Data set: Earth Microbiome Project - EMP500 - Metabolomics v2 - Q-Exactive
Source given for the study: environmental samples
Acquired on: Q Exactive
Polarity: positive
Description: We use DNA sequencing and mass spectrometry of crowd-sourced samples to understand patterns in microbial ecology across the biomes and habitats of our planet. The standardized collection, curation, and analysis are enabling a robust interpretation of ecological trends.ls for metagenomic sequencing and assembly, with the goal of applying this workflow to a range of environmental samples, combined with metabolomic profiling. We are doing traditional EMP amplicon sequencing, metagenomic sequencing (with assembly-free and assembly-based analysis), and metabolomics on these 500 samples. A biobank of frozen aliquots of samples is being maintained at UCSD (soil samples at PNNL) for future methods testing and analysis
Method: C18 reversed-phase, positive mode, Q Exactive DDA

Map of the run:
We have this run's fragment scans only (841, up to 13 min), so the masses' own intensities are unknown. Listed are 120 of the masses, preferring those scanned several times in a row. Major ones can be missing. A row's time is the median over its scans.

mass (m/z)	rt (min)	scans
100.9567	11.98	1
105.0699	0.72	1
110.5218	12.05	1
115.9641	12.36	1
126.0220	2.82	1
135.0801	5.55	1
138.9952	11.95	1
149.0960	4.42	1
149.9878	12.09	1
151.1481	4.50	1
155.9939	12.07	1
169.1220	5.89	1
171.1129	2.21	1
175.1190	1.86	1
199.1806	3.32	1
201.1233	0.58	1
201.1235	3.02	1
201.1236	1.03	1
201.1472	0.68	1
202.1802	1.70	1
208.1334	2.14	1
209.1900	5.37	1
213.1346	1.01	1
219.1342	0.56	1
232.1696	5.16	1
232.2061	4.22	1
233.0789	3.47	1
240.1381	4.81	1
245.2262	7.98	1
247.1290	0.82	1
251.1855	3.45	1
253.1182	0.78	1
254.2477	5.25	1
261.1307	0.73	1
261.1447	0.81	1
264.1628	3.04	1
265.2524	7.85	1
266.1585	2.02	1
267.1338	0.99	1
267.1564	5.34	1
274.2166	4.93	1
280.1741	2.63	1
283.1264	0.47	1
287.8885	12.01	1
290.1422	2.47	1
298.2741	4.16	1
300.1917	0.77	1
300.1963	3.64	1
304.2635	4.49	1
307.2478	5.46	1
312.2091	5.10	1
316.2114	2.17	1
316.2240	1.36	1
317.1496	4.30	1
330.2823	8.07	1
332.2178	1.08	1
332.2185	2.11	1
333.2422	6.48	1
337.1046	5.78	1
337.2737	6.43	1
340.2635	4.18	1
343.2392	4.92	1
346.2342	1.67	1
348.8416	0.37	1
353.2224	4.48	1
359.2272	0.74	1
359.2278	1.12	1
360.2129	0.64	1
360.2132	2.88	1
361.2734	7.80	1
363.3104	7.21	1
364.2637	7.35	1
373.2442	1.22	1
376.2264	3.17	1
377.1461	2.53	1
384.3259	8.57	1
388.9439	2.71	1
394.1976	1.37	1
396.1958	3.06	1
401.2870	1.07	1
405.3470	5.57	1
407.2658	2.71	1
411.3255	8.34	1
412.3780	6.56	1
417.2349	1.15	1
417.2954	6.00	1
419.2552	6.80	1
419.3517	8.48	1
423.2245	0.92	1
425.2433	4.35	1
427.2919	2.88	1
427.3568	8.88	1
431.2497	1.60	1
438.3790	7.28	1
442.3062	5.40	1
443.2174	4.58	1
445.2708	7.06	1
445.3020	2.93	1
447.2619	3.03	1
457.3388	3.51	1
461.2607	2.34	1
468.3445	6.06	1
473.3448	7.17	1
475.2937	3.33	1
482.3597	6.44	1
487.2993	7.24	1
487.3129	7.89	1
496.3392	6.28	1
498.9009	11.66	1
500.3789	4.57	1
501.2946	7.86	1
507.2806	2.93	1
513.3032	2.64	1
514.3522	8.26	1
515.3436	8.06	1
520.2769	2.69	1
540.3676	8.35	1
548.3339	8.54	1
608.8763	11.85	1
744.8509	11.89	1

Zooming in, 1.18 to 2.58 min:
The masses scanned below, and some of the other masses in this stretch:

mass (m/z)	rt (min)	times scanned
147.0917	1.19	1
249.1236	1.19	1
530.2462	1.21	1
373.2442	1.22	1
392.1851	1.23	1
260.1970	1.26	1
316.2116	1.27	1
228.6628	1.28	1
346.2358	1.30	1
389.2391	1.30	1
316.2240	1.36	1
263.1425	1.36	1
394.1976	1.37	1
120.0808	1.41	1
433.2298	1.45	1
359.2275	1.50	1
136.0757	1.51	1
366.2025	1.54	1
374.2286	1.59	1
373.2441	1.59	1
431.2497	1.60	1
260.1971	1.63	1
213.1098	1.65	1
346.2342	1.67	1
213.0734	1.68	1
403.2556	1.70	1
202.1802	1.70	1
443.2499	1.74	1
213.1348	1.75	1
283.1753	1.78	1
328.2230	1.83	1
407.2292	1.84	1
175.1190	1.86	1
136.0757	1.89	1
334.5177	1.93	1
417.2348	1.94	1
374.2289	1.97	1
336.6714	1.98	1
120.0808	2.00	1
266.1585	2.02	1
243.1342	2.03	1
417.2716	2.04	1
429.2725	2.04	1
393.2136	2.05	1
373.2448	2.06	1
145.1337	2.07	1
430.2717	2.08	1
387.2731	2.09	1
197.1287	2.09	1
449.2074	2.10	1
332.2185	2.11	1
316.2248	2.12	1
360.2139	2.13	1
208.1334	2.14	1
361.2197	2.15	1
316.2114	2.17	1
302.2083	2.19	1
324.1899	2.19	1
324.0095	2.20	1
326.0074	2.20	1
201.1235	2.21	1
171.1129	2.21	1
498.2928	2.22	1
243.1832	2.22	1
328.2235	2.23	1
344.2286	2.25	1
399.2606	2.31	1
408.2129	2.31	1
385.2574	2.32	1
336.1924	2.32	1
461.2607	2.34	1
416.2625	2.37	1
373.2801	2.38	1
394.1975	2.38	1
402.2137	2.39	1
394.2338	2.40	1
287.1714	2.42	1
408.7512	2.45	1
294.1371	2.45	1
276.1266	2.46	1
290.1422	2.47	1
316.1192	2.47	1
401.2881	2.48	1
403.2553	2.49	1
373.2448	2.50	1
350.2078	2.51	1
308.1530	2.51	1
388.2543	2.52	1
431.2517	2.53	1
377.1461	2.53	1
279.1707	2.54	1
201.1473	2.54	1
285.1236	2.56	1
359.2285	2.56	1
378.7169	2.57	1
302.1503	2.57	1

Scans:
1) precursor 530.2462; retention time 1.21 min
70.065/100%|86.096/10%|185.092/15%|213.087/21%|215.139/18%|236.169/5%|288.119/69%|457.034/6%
C22H36N5O10+; most likely C22H35N5O10 as [M+H]+. No structure assigned. Likely class: Polypeptides.
Peak assignments: 70.065 C4H8N+; 86.096 C5H12N+; 185.092 C8H13N2O3+; 213.087 C9H13N2O4+; 215.139 C10H19N2O3+; 288.119 C11H18N3O6+

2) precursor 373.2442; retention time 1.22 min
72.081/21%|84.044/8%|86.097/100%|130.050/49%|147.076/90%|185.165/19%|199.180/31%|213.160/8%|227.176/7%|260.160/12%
C17H33N4O5+; most likely C17H32N4O5 as [M+H]+. No structure assigned.
Peak assignments: 72.081 C4H10N+; 84.044 C4H6NO+; 86.097 C5H12N+; 130.050 C5H8NO3+; 147.076 C5H11N2O3+; 185.165 C10H21N2O+; 199.180 C11H23N2O+; 213.160 C11H21N2O2+; 227.176 C12H23N2O2+; 260.160 C11H22N3O4+

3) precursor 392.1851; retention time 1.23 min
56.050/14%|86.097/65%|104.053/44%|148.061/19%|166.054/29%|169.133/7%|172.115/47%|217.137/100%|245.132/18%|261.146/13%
C16H30N3O6S+; most likely C16H29N3O6S as [M+H]+. No structure assigned.
Candidates for C16H29N3O6S [M+H]+, with the chance of each: Met-Leu-Glu, CSCCC(N)C(=O)NC(CC(C)C)C(=O)NC(CCC(=O)O)C(=O)O: 0.10; Met-Ile-Glu, CCC(C)C(NC(=O)C(N)CCSC)C(=O)NC(CCC(=O)O)C(=O)O: 0.06; not listed: 0.84
Peak assignments: 56.050 C3H6N+; 86.097 C5H12N+; 104.053 C4H10NS+; 148.061 C5H10NO4+; 166.054 C5H12NO3S+; 169.133 C9H17N2O+; 172.115 C9H18NS+; 217.137 C10H21N2OS+; 245.132 C11H21N2O2S+; 261.146 C11H21N2O5+

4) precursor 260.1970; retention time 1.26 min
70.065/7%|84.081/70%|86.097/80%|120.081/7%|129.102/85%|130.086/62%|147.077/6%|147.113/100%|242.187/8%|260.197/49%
C12H26N3O3+; most likely C12H25N3O3 as [M+H]+. No structure assigned. Likely class: Carboxylic acids and derivatives.
Candidates for C12H25N3O3 [M+H]+, with the chance of each: isoleucyl-lysine, CCC(C)C(N)C(=O)NC(CCCCN)C(=O)O: 0.20; leucyllysine, CC(C)CC(N)C(=O)NC(CCCCN)C(=O)O: 0.12; not listed: 0.68
Peak assignments: 70.065 C4H8N+; 84.081 C5H10N+; 86.097 C5H12N+; 120.081 C8H10N+; 129.102 C6H13N2O+; 130.086 C6H12NO2+; 147.077 C5H11N2O3+; 147.113 C6H15N2O2+; 242.187 C12H24N3O2+ (H2O lost); 260.197 precursor

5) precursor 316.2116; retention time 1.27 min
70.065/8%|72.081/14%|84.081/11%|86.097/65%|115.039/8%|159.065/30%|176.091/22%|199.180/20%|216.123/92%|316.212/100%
Tentatively COC(=O)CCC(=O)OCCN1C(C)(C)CC(O)CC1(C)C (C16H29NO5, [M+H]+).
Candidates for C16H29NO5 [M+H]+, with the chance of each: COC(=O)CCC(=O)OCCN1C(C)(C)CC(O)CC1(C)C: 0.55; C=C(CC(=O)OC)OOCCN1C(C)(C)CC(O)CC1(C)C: 0.04; not listed: 0.41
Peak assignments: 70.065 C4H8N+; 72.081 C4H10N+; 84.081 C5H10N+; 86.097 C5H12N+; 115.039 C5H7O3+; 159.065 C7H11O4+; 176.091 C7H14NO4+; 216.123 C10H18NO4+; 316.212 precursor

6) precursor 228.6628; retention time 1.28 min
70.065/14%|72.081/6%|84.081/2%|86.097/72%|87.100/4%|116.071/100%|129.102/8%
No formula scored well. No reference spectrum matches.

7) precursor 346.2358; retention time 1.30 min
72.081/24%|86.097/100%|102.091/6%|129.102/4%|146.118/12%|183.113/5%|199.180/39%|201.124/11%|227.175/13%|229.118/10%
C16H32N3O5+; most likely C16H31N3O5 as [M+H]+. No structure assigned. Likely class: Polypeptides.
Peak assignments: 72.081 C4H10N+; 86.097 C5H12N+; 102.091 C5H12NO+; 129.102 C6H13N2O+; 146.118 C7H16NO2+; 183.113 C9H15N2O2+; 199.180 C11H23N2O+; 201.124 C9H17N2O3+; 227.175 C12H23N2O2+; 229.118 C10H17N2O4+

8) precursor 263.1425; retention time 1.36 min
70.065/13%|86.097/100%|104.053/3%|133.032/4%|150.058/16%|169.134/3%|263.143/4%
C11H23N2O3S+; most likely C11H22N2O3S as [M+H]+. No structure assigned. Likely class: Carboxylic acids and derivatives.
Candidates for C11H22N2O3S [M+H]+, with the chance of each: Leu-met, CSCCC(NC(=O)C(N)CC(C)C)C(=O)O: 0.17; H-Ile-Met-OH, CCC(C)C(N)C(=O)NC(CCSC)C(=O)O: 0.07; not listed: 0.76
Peak assignments: 70.065 C4H8N+; 86.097 C5H12N+; 133.032 C5H9O2S+; 150.058 C5H12NO2S+; 263.143 precursor

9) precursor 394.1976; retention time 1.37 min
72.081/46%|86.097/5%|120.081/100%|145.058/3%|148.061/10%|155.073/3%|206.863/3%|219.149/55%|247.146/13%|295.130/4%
C19H28N3O6+; most likely C19H27N3O6 as [M+H]+. No structure assigned.
Candidates for C19H27N3O6 [M+H]+, with the chance of each: Phe-Val-Glu, CC(C)C(NC(=O)C(N)Cc1ccccc1)C(=O)NC(CCC(=O)O)C(=O)O: 0.23; Val-Phe-Glu, CC(C)C(N)C(=O)NC(Cc1ccccc1)C(=O)NC(CCC(=O)O)C(=O)O: 0.05; not listed: 0.72
Peak assignments: 72.081 C4H10N+; 86.097 C5H12N+; 120.081 C8H10N+; 148.061 C5H10NO4+; 219.149 C13H19N2O+

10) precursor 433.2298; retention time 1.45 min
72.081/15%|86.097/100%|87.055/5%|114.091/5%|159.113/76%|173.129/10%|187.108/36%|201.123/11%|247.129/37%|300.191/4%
C18H33N4O8+; most likely C18H32N4O8 as [M+H]+. No structure assigned.
Peak assignments: 72.081 C4H10N+; 86.097 C5H12N+; 87.055 C3H7N2O+; 114.091 C6H12NO+; 159.113 C7H15N2O2+; 173.129 C8H17N2O2+; 187.108 C8H15N2O3+; 201.123 C9H17N2O3+; 247.129 C10H19N2O5+; 300.191 C14H26N3O4+

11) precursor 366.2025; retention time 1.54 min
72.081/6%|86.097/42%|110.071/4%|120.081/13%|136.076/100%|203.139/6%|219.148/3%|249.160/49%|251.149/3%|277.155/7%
[M+H]+ of C18H27N3O5; a weak lead is Tyr-Leu-Ala, CC(C)CC(NC(=O)C(N)Cc1ccc(O)cc1)C(=O)NC(C)C(=O)O or something close to it.
Candidates for C18H27N3O5 [M+H]+, with the chance of each: Tyr-Leu-Ala, CC(C)CC(NC(=O)C(N)Cc1ccc(O)cc1)C(=O)NC(C)C(=O)O: 0.08; Tyr-Ile-Ala, CCC(C)C(NC(=O)C(N)Cc1ccc(O)cc1)C(=O)NC(C)C(=O)O: 0.03; not listed: 0.89
Peak assignments: 72.081 C4H10N+; 86.097 C5H12N+; 120.081 C8H10N+; 136.076 C8H10NO+; 203.139 C9H19N2O3+; 249.160 C14H21N2O2+; 277.155 C15H21N2O3+ (C3H7NO2 lost)

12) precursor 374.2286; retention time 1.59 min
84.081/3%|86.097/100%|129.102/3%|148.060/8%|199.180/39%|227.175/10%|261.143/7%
[M+H]+ of C17H31N3O6; a weak lead is Ile-Ile-Glu, CCC(C)C(N)C(=O)NC(C(=O)NC(CCC(=O)O)C(=O)O)C(C)CC or something close to it.
Candidates for C17H31N3O6 [M+H]+, with the chance of each: Ile-Ile-Glu, CCC(C)C(N)C(=O)NC(C(=O)NC(CCC(=O)O)C(=O)O)C(C)CC: 0.17; Leu-Leu-Glu, CC(C)CC(N)C(=O)NC(CC(C)C)C(=O)NC(CCC(=O)O)C(=O)O: 0.10; Ile-Leu-Glu, CCC(C)C(N)C(=O)NC(CC(C)C)C(=O)NC(CCC(=O)O)C(=O)O: 0.07; Leu-Ile-Glu, CCC(C)C(NC(=O)C(N)CC(C)C)C(=O)NC(CCC(=O)O)C(=O)O: 0.05; not listed: 0.61
Peak assignments: 86.097 C5H12N+; 148.060 C5H10NO4+; 199.180 C11H23N2O+; 227.175 C12H23N2O2+

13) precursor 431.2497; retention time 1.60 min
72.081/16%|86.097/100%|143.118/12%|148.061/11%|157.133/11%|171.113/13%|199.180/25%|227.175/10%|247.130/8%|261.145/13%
C19H35N4O7+; most likely C19H34N4O7 as [M+H]+. No structure assigned. Likely class: Polypeptides.
Peak assignments: 72.081 C4H10N+; 86.097 C5H12N+; 143.118 C7H15N2O+; 148.061 C5H10NO4+; 157.133 C8H17N2O+; 171.113 C8H15N2O2+; 199.180 C11H23N2O+; 227.175 C12H23N2O2+; 247.130 C10H19N2O5+; 261.145 C11H21N2O5+

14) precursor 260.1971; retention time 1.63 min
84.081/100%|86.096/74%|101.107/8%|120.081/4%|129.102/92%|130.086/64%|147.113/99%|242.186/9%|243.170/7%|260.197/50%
C12H26N3O3+; most likely C12H25N3O3 as [M+H]+. No structure assigned. Likely class: Carboxylic acids and derivatives.
Candidates for C12H25N3O3 [M+H]+, with the chance of each: isoleucyl-lysine, CCC(C)C(N)C(=O)NC(CCCCN)C(=O)O: 0.20; leucyllysine, CC(C)CC(N)C(=O)NC(CCCCN)C(=O)O: 0.12; not listed: 0.68
Peak assignments: 84.081 C5H10N+; 86.096 C5H12N+; 101.107 C5H13N2+; 120.081 C8H10N+; 129.102 C6H13N2O+; 130.086 C6H12NO2+; 147.113 C6H15N2O2+; 242.186 C12H24N3O2+ (H2O lost); 243.170 C12H23N2O3+ (NH3 lost); 260.197 precursor

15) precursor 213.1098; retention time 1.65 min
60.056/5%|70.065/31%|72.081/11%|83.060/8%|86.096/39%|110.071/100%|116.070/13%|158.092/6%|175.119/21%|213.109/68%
Small ions: 158.092 C6H12N3O2+, 110.071 C5H8N3+, 83.060 C4H7N2+, 72.081 C4H10N+, 70.065 C4H8N+. Often a marker: 110.071 (histidine immonium), 70.065 (proline immonium); isomers are possible. Ranked ion formulas (unconfirmed): C7H13N6O2+, score 0.11. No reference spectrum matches.

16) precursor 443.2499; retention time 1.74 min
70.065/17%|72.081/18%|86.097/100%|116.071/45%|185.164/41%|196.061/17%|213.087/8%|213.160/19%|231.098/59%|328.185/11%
C20H35N4O7+; most likely C20H34N4O7 as [M+H]+. No structure assigned.
Peak assignments: 70.065 C4H8N+; 72.081 C4H10N+; 86.097 C5H12N+; 116.071 C5H10NO2+; 185.164 C10H21N2O+; 196.061 C9H10NO4+; 213.087 C9H13N2O4+; 213.160 C11H21N2O2+; 231.098 C9H15N2O5+

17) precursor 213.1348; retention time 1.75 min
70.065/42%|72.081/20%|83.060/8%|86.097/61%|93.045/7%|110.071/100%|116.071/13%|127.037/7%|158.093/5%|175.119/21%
C9H17N4O2+; most likely C9H16N4O2 as [M+H]+. No structure assigned. Likely class: Carboxylic acids and derivatives.
Candidates for C9H16N4O2 [M+H]+, with the chance of each: 3-aminopropyl (2S)-2-amino-3-(1H-imidazol-5-yl)propanoate, NCCCOC(=O)C(N)Cc1cnc[nH]1: 0.13; NC(Cc1cnc[nH]1)C(=O)NCCCO (in silico): 0.06; not listed: 0.81
Peak assignments: 70.065 C4H8N+; 72.081 C4H10N+; 83.060 C4H7N2+; 86.097 C5H12N+; 93.045 C5H5N2+; 110.071 C5H8N3+; 116.071 C5H10NO2+ (C4H7N3 lost); 158.093 C6H12N3O2+ (C3H5N lost); 175.119 C6H15N4O2+ (C3H2 lost)

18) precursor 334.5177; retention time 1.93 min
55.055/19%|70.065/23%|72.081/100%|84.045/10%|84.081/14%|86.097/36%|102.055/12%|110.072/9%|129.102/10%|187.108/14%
Small ions: 129.102 C6H13N2O+, 102.055 C4H8NO2+, 86.097 C5H12N+, 84.081 C5H10N+, 84.045 C4H6NO+, 72.081 C4H10N+, 70.065 C4H8N+, 55.055 C4H7+. Often a marker: 86.097 (leucine or isoleucine immonium), 70.065 (proline immonium); isomers are possible. No formula scored well. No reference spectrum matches.

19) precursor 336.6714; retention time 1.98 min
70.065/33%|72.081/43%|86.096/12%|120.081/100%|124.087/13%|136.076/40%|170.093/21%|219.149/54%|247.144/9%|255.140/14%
Small ions: 136.076 C8H10NO+, 124.087 C6H10N3+, 120.081 C8H10N+, 86.096 C5H12N+, 72.081 C4H10N+, 70.065 C4H8N+. Often a marker: 136.076 (tyrosine immonium), 120.081 (phenylalanine immonium), 70.065 (proline immonium); isomers are possible. No formula scored well. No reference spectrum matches.

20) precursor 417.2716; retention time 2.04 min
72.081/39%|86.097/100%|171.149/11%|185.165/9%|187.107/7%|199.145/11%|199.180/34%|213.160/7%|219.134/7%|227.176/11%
C19H37N4O6+; most likely C19H36N4O6 as [M+H]+. No structure assigned. Likely class: Polypeptides.
Candidates for C19H36N4O6 [M+H]+, with the chance of each: CCC(C)C(NC(=O)C(NC(=O)C(N)C(C)C)C(C)C)C(=O)NC(CO)C(=O)O (in silico): 0.08; CC(C)CC(NC(=O)C(NC(=O)C(N)C(C)C)C(C)C)C(=O)NC(CO)C(=O)O (in silico): 0.03; not listed: 0.89
Peak assignments: 72.081 C4H10N+; 86.097 C5H12N+; 171.149 C9H19N2O+; 185.165 C10H21N2O+; 187.107 C8H15N2O3+; 199.145 C10H19N2O2+; 199.180 C11H23N2O+; 213.160 C11H21N2O2+; 219.134 C9H19N2O4+; 227.176 C12H23N2O2+

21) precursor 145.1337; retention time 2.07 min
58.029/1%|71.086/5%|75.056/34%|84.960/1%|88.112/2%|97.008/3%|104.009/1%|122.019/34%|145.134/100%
C7H17N2O+; most likely C7H16N2O as [M+H]+. No structure assigned.
Peak assignments: 71.086 C5H11+ (C2H6N2O lost); 75.056 C2H7N2O+ (C5H10 lost); 88.112 C5H14N+ (C2H3NO lost); 145.134 precursor

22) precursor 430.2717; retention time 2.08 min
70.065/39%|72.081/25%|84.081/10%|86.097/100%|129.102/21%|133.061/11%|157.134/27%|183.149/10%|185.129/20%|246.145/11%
Small ions: 157.134 C8H17N2O+, 129.102 C6H13N2O+, 86.097 C5H12N+, 84.081 C5H10N+, 72.081 C4H10N+, 70.065 C4H8N+. Often a marker: 86.097 (leucine or isoleucine immonium), 70.065 (proline immonium); isomers are possible. No formula scored well. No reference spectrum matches.

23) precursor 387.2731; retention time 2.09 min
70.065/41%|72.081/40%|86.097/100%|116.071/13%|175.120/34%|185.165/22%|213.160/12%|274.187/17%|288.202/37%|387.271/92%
[M+H]+ of C17H34N6O4; a weak lead is Ile-Arg-Val, CCC(C)C(N)C(=O)NC(CCCN=C(N)N)C(=O)NC(C(=O)O)C(C)C or something close to it. Likely class: Polypeptides.
Candidates for C17H34N6O4 [M+H]+, with the chance of each: Ile-Arg-Val, CCC(C)C(N)C(=O)NC(CCCN=C(N)N)C(=O)NC(C(=O)O)C(C)C: 0.18; not listed: 0.82
Peak assignments: 70.065 C4H8N+; 72.081 C4H10N+; 86.097 C5H12N+; 116.071 C5H10NO2+; 175.120 C6H15N4O2+; 185.165 C10H21N2O+; 213.160 C11H21N2O2+; 274.187 C11H24N5O3+; 288.202 C12H26N5O3+ (C5H9NO lost); 387.271 precursor

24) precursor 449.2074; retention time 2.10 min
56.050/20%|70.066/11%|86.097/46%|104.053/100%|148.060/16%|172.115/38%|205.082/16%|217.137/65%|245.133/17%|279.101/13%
C18H33N4O7S+; most likely C18H32N4O7S as [M+H]+. No structure assigned. Likely class: Polypeptides.
Candidates for C18H32N4O7S [M+H]+, with the chance of each: CSCCC(N)C(=O)NC(CC(C)C)C(=O)NC(CC(=O)O)C(=O)NC(C)C(=O)O (in silico): 0.11; not listed: 0.89
Peak assignments: 56.050 C3H6N+; 70.066 C4H8N+; 86.097 C5H12N+; 104.053 C4H10NS+; 148.060 C5H10NO4+; 172.115 C9H18NS+; 205.082 C7H13N2O5+; 217.137 C10H21N2OS+; 279.101 C10H19N2O5S+

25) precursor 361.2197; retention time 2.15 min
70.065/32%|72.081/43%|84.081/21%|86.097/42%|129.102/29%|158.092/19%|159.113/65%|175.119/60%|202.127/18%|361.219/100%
Ion formula probably C14H29N6O5+.
Candidates for C14H28N6O5 [M+H]+, with the chance of each: Ser-Val-Arg, CC(C)C(NC(=O)C(N)CO)C(=O)NC(CCCN=C(N)N)C(=O)O: 0.22; Val-Ser-Arg, CC(C)C(N)C(=O)NC(CO)C(=O)NC(CCCN=C(N)N)C(=O)O: 0.07; not listed: 0.71
Peak assignments: 70.065 C4H8N+; 72.081 C4H10N+; 84.081 C5H10N+; 86.097 C5H12N+; 129.102 C6H13N2O+; 158.092 C6H12N3O2+; 159.113 C7H15N2O2+; 175.119 C6H15N4O2+; 361.219 precursor

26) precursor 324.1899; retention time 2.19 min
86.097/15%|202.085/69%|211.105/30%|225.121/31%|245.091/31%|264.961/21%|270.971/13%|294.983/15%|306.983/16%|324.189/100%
Ion formula probably C14H27N3NaO4+. A better scan would help confirm this.

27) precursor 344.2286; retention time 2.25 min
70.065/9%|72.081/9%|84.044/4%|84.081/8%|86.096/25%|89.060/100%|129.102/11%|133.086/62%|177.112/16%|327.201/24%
Composition C14H34NO8+; not identified further. Likely class: Organooxygen compounds.
Peak assignments: 89.060 C4H9O2+; 133.086 C6H13O3+; 177.112 C8H17O4+; 327.201 C14H31O8+ (NH3 lost)

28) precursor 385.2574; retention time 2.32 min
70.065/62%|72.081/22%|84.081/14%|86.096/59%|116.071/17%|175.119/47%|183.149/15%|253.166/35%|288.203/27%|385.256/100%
C17H33N6O4+; most likely C17H32N6O4 as [M+H]+. No structure assigned.
Peak assignments: 70.065 C4H8N+; 72.081 C4H10N+; 84.081 C5H10N+; 86.096 C5H12N+; 116.071 C5H10NO2+; 175.119 C6H15N4O2+; 183.149 C10H19N2O+; 253.166 C12H21N4O2+; 288.203 C12H26N5O3+ (C5H7NO lost); 385.256 precursor

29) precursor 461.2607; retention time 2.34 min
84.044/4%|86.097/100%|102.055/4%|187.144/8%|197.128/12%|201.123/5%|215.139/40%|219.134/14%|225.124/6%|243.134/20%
Composition C20H37N4O8+; not identified further.
Peak assignments: 86.097 C5H12N+; 102.055 C4H8NO2+; 187.144 C9H19N2O2+; 197.128 C10H17N2O2+; 201.123 C9H17N2O3+; 215.139 C10H19N2O3+; 219.134 C9H19N2O4+; 225.124 C11H17N2O3+; 243.134 C11H19N2O4+

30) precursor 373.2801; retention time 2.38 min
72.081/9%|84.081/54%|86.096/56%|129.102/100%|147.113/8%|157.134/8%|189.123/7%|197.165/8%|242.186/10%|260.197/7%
[M+H]+ of C18H36N4O4; a weak lead is Leu-Lys-Leu, CC(C)CC(N)C(=O)NC(CCCCN)C(=O)NC(CC(C)C)C(=O)O or something close to it. Likely class: Polypeptides.
Peak assignments: 72.081 C4H10N+; 84.081 C5H10N+; 86.096 C5H12N+; 129.102 C6H13N2O+; 147.113 C6H15N2O2+; 157.134 C8H17N2O+; 189.123 C8H17N2O3+; 197.165 C11H21N2O+; 242.186 C12H24N3O2+; 260.197 C12H26N3O3+

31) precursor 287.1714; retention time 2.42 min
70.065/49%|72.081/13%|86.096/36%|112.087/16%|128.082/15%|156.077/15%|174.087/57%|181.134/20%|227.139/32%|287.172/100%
C12H23N4O4+; most likely C12H22N4O4 as [M+H]+. No structure assigned. Likely class: Carboxylic acids and derivatives.
Peak assignments: 70.065 C4H8N+; 72.081 C4H10N+; 86.096 C5H12N+; 112.087 C5H10N3+; 128.082 C5H10N3O+; 156.077 C6H10N3O2+; 174.087 C6H12N3O3+; 181.134 C10H17N2O+; 227.139 C11H19N2O3+ (CH4N2O lost); 287.172 precursor

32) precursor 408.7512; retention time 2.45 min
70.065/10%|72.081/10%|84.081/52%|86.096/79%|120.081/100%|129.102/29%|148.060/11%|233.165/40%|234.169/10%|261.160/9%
Small ions: 129.102 C6H13N2O+, 120.081 C8H10N+, 86.096 C5H12N+, 84.081 C5H10N+, 72.081 C4H10N+, 70.065 C4H8N+. Often a marker: 120.081 (phenylalanine immonium), 86.096 (leucine or isoleucine immonium), 84.081 (lysine or pipecolate immonium); isomers are possible. No formula scored well. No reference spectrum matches.

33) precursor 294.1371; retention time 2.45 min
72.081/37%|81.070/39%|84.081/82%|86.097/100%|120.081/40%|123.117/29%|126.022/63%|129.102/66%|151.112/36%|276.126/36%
A weak lead: FA 10:1;O amide of taurine, C12H23NO5S, [M+H]+. A better scan would help confirm this.
Peak assignments: 72.081 C4H10N+; 81.070 C6H9+; 84.081 C5H10N+; 86.097 C5H12N+; 120.081 C8H10N+; 123.117 C9H15+; 126.022 C2H8NO3S+; 151.112 C10H15O+; 276.126 C12H22NO4S+ (H2O lost)

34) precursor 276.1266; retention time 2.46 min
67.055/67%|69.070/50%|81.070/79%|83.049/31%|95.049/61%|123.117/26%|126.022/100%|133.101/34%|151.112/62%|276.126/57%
Elutes with scan 33, and the two masses fit one molecule, C12H23NO5S, as [M+H]+ there and [M+H-H2O]+ here. The ion is then C12H22NO4S+.
Peak assignments: 67.055 C5H7+; 69.070 C5H9+; 81.070 C6H9+; 83.049 C5H7O+; 95.049 C6H7O+; 123.117 C9H15+; 126.022 C2H8NO3S+; 133.101 C10H13+; 151.112 C10H15O+; 276.126 precursor

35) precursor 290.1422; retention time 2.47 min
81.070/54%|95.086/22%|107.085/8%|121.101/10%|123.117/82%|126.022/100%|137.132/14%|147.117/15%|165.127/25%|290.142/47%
Composition C13H24NO4S+; not identified further.
Peak assignments: 81.070 C6H9+; 95.086 C7H11+; 107.085 C8H11+; 121.101 C9H13+; 123.117 C9H15+; 126.022 C2H8NO3S+; 137.132 C10H17+; 147.117 C11H15+; 165.127 C11H17O+; 290.142 precursor

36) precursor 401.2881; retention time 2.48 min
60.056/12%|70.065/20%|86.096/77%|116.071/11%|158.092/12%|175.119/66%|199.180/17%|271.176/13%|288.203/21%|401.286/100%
[M+H]+ of C18H36N6O4; a weak lead is isoleucylleucylarginine, CCC(C)C(N)C(=O)NC(CC(C)C)C(=O)NC(CCCN=C(N)N)C(=O)O or something close to it. A better scan would help confirm this.
Peak assignments: 70.065 C4H8N+; 86.096 C5H12N+; 116.071 C5H10NO2+; 158.092 C6H12N3O2+; 175.119 C6H15N4O2+; 199.180 C11H23N2O+; 271.176 C12H23N4O3+; 288.203 C12H26N5O3+; 401.286 precursor

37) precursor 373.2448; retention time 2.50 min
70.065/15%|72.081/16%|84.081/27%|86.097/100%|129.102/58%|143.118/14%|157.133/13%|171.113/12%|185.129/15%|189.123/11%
C17H33N4O5+; most likely C17H32N4O5 as [M+H]+. No structure assigned.
Peak assignments: 70.065 C4H8N+; 72.081 C4H10N+; 84.081 C5H10N+; 86.097 C5H12N+; 129.102 C6H13N2O+; 143.118 C7H15N2O+; 157.133 C8H17N2O+; 171.113 C8H15N2O2+; 185.129 C9H17N2O2+; 189.123 C8H17N2O3+

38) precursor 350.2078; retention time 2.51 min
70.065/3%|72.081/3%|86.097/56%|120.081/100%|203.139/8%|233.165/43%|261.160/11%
[M+H]+ of C18H27N3O4; a weak lead is Phe-Ile-Ala, CCC(C)C(NC(=O)C(N)Cc1ccccc1)C(=O)NC(C)C(=O)O or something close to it. Likely class: Polypeptides.
Candidates for C18H27N3O4 [M+H]+, with the chance of each: Phe-Ile-Ala, CCC(C)C(NC(=O)C(N)Cc1ccccc1)C(=O)NC(C)C(=O)O: 0.07; Leu-Phe-Ala, CC(C)CC(N)C(=O)NC(Cc1ccccc1)C(=O)NC(C)C(=O)O: 0.06; Ile-Phe-Ala, CCC(C)C(N)C(=O)NC(Cc1ccccc1)C(=O)NC(C)C(=O)O: 0.04; Phe-Ala-Ile, CCC(C)C(NC(=O)C(C)NC(=O)C(N)Cc1ccccc1)C(=O)O: 0.03; not listed: 0.80
Peak assignments: 86.097 C5H12N+; 120.081 C8H10N+; 203.139 C9H19N2O3+; 233.165 C14H21N2O+; 261.160 C15H21N2O2+ (C3H7NO2 lost)

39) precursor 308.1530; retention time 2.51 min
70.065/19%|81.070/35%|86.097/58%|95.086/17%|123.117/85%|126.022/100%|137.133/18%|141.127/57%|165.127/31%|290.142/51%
A weak lead: FA 11:1;O amide of taurine, C13H25NO5S, [M+H]+.
Peak assignments: 70.065 C4H8N+; 81.070 C6H9+; 86.097 C5H12N+; 95.086 C7H11+; 123.117 C9H15+; 126.022 C2H8NO3S+; 137.133 C10H17+; 141.127 C9H17O+; 165.127 C11H17O+; 290.142 C13H24NO4S+ (H2O lost)

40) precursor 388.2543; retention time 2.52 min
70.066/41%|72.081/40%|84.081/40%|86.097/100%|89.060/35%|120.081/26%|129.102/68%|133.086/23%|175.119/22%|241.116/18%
Composition C16H38NO9+; not identified further. Likely class: Organooxygen compounds. A better scan would help confirm this.
Peak assignments: 89.060 C4H9O2+; 133.086 C6H13O3+

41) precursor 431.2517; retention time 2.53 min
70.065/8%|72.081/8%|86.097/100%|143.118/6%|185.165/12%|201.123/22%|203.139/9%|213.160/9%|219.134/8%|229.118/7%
C19H35N4O7+; most likely C19H34N4O7 as [M+H]+. No structure assigned.
Peak assignments: 70.065 C4H8N+; 72.081 C4H10N+; 86.097 C5H12N+; 143.118 C7H15N2O+; 185.165 C10H21N2O+; 201.123 C9H17N2O3+; 203.139 C9H19N2O3+; 213.160 C11H21N2O2+; 219.134 C9H19N2O4+; 229.118 C10H17N2O4+

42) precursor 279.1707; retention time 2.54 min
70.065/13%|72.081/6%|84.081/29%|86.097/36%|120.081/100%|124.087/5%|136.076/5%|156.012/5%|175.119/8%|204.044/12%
[M+H]+ of C15H22N2O3; a weak lead is H-Leu-Phe-OH, CC(C)CC(N)C(=O)NC(Cc1ccccc1)C(=O)O or something close to it. Likely class: Carboxylic acids and derivatives.
Candidates for C15H22N2O3 [M+H]+, with the chance of each: H-Leu-Phe-OH, CC(C)CC(N)C(=O)NC(Cc1ccccc1)C(=O)O: 0.30; Phenylalanylisoleucine, CCC(C)C(NC(=O)C(N)Cc1ccccc1)C(=O)O: 0.11; H-Ile-Phe, CCC(C)C(N)C(=O)NC(Cc1ccccc1)C(=O)O: 0.08; H-Phe-Leu-OH, CC(C)CC(NC(=O)C(N)Cc1ccccc1)C(=O)O: 0.03; not listed: 0.48
Peak assignments: 70.065 C4H8N+; 72.081 C4H10N+; 84.081 C5H10N+; 86.097 C5H12N+; 120.081 C8H10N+; 136.076 C8H10NO+

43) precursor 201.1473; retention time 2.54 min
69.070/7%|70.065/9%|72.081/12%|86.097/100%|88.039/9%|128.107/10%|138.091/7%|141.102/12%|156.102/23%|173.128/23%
Small ions: 173.128 C8H17N2O2+, 156.102 C8H14NO2+, 141.102 C7H13N2O+, 128.107 C7H14NO+, 69.070 C5H9+. No formula scored well. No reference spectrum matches.

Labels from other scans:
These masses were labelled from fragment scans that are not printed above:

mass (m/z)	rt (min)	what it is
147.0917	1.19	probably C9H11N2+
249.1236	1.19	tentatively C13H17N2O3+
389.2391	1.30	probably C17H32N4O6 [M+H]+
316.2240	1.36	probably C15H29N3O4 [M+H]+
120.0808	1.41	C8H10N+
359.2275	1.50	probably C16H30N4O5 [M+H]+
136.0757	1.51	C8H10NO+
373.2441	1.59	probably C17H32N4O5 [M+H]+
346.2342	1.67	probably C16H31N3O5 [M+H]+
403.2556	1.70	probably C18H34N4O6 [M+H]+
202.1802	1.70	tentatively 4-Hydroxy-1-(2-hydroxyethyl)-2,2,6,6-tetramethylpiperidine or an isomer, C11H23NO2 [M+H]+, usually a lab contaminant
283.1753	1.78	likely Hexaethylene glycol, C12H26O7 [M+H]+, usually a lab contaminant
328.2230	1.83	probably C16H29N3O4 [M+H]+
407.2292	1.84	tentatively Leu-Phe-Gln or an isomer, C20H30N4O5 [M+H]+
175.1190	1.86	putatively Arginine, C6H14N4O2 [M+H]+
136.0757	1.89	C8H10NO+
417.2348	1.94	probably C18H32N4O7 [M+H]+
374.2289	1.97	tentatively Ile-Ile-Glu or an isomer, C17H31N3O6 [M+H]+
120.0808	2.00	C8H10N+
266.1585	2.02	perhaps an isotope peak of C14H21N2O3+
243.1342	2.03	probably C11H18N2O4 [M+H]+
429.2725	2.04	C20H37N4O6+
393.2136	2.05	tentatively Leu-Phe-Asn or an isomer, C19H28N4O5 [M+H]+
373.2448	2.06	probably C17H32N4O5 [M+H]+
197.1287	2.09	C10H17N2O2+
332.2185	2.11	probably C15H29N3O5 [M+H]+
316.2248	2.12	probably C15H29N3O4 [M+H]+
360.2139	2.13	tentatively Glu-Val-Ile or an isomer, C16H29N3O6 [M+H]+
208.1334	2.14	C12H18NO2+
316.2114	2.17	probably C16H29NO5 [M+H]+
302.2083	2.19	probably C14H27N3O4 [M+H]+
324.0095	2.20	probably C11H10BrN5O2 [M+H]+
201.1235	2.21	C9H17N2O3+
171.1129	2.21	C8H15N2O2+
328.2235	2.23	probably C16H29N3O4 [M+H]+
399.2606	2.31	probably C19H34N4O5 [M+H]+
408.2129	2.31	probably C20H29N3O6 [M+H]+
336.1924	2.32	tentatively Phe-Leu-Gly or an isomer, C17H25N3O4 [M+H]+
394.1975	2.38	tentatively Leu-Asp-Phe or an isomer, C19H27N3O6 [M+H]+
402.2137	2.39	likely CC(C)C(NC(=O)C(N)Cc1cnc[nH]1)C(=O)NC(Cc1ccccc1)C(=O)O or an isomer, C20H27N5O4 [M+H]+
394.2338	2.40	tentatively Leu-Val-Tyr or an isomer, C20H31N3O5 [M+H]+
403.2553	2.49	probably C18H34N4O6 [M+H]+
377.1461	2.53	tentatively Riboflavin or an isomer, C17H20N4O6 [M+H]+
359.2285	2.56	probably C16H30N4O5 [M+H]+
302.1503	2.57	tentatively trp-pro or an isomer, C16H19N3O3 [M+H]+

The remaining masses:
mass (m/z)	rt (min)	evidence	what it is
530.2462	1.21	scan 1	probably C22H35N5O10 [M+H]+
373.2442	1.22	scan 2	probably C17H32N4O5 [M+H]+
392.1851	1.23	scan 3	probably C16H29N3O6S [M+H]+
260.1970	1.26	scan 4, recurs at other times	probably C12H25N3O3 [M+H]+ (perhaps background, or a peak's tail)
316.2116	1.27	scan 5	tentatively COC(=O)CCC(=O)OCCN1C(C)(C)CC(O)CC1(C)C, C16H29NO5 [M+H]+, usually a lab contaminant
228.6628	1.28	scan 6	unlabelled
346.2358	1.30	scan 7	probably C16H31N3O5 [M+H]+
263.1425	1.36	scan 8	probably C11H22N2O3S [M+H]+
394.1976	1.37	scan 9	probably C19H27N3O6 [M+H]+
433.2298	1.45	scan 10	probably C18H32N4O8 [M+H]+
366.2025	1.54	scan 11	tentatively Tyr-Leu-Ala or an isomer, C18H27N3O5 [M+H]+
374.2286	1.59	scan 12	tentatively Ile-Ile-Glu or an isomer, C17H31N3O6 [M+H]+
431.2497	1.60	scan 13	probably C19H34N4O7 [M+H]+
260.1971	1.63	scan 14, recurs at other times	probably C12H25N3O3 [M+H]+ (perhaps background, or a peak's tail)
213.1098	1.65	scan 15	unlabelled
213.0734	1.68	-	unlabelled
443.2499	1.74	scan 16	probably C20H34N4O7 [M+H]+
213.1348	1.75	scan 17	probably C9H16N4O2 [M+H]+
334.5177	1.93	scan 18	unlabelled
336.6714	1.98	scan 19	unlabelled
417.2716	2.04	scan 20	probably C19H36N4O6 [M+H]+
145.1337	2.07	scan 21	probably C7H16N2O [M+H]+
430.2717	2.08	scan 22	unlabelled
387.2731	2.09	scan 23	tentatively Ile-Arg-Val or an isomer, C17H34N6O4 [M+H]+
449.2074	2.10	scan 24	probably C18H32N4O7S [M+H]+
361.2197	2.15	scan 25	tentatively C14H29N6O5+
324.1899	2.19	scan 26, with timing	probably [M+Na]+ of the molecule that gives 302.2083 (C14H27N3O4)
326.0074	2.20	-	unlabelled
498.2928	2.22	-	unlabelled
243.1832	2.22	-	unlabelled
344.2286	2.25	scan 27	C14H34NO8+
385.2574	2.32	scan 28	probably C17H32N6O4 [M+H]+
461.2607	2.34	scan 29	C20H37N4O8+
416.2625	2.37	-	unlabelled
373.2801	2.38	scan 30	tentatively Leu-Lys-Leu or an isomer, C18H36N4O4 [M+H]+
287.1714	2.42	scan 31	probably C12H22N4O4 [M+H]+
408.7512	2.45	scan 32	unlabelled
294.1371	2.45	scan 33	tentatively FA 10:1;O amide of taurine, C12H23NO5S [M+H]+
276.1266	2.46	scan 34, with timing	probably [M+H-H2O]+ of the molecule that gives 294.1371 (tentatively FA 10:1;O amide of taurine)
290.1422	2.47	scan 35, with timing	probably [M+H-H2O]+ of the molecule that gives 308.1530 (tentatively FA 11:1;O amide of taurine)
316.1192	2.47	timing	probably [M+Na]+ of the molecule that gives 294.1371 (tentatively FA 10:1;O amide of taurine)
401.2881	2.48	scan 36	tentatively isoleucylleucylarginine or an isomer, C18H36N6O4 [M+H]+
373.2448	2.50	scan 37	probably C17H32N4O5 [M+H]+
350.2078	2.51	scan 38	tentatively Phe-Ile-Ala or an isomer, C18H27N3O4 [M+H]+
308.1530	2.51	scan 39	tentatively FA 11:1;O amide of taurine, C13H25NO5S [M+H]+
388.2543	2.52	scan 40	probably C16H38NO9+
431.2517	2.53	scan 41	probably C19H34N4O7 [M+H]+
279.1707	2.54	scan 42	tentatively H-Leu-Phe-OH or an isomer, C15H22N2O3 [M+H]+
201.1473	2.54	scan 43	unlabelled
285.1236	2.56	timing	probably [M+H-NH3]+ of the molecule that gives 302.1503 (tentatively trp-pro or an isomer)
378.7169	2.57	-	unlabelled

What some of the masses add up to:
- At 2.19 min, 2 masses probably come from one molecule, C14H27N3O4: 302.2083 [M+H]+ and 324.1899 [M+Na]+.
- At 2.45 min, 3 masses probably come from one molecule, tentatively FA 10:1;O amide of taurine (C12H23NO5S): 294.1371 [M+H]+, 316.1192 [M+Na]+ and 276.1266 [M+H-H2O]+.
- At 2.51 min, 2 masses probably come from one molecule, tentatively FA 11:1;O amide of taurine (C13H25NO5S): 308.1530 [M+H]+ and 290.1422 [M+H-H2O]+.
- At 2.57 min, 2 masses probably come from one molecule, tentatively trp-pro or an isomer (C16H19N3O3): 302.1503 [M+H]+ and 285.1236 [M+H-NH3]+.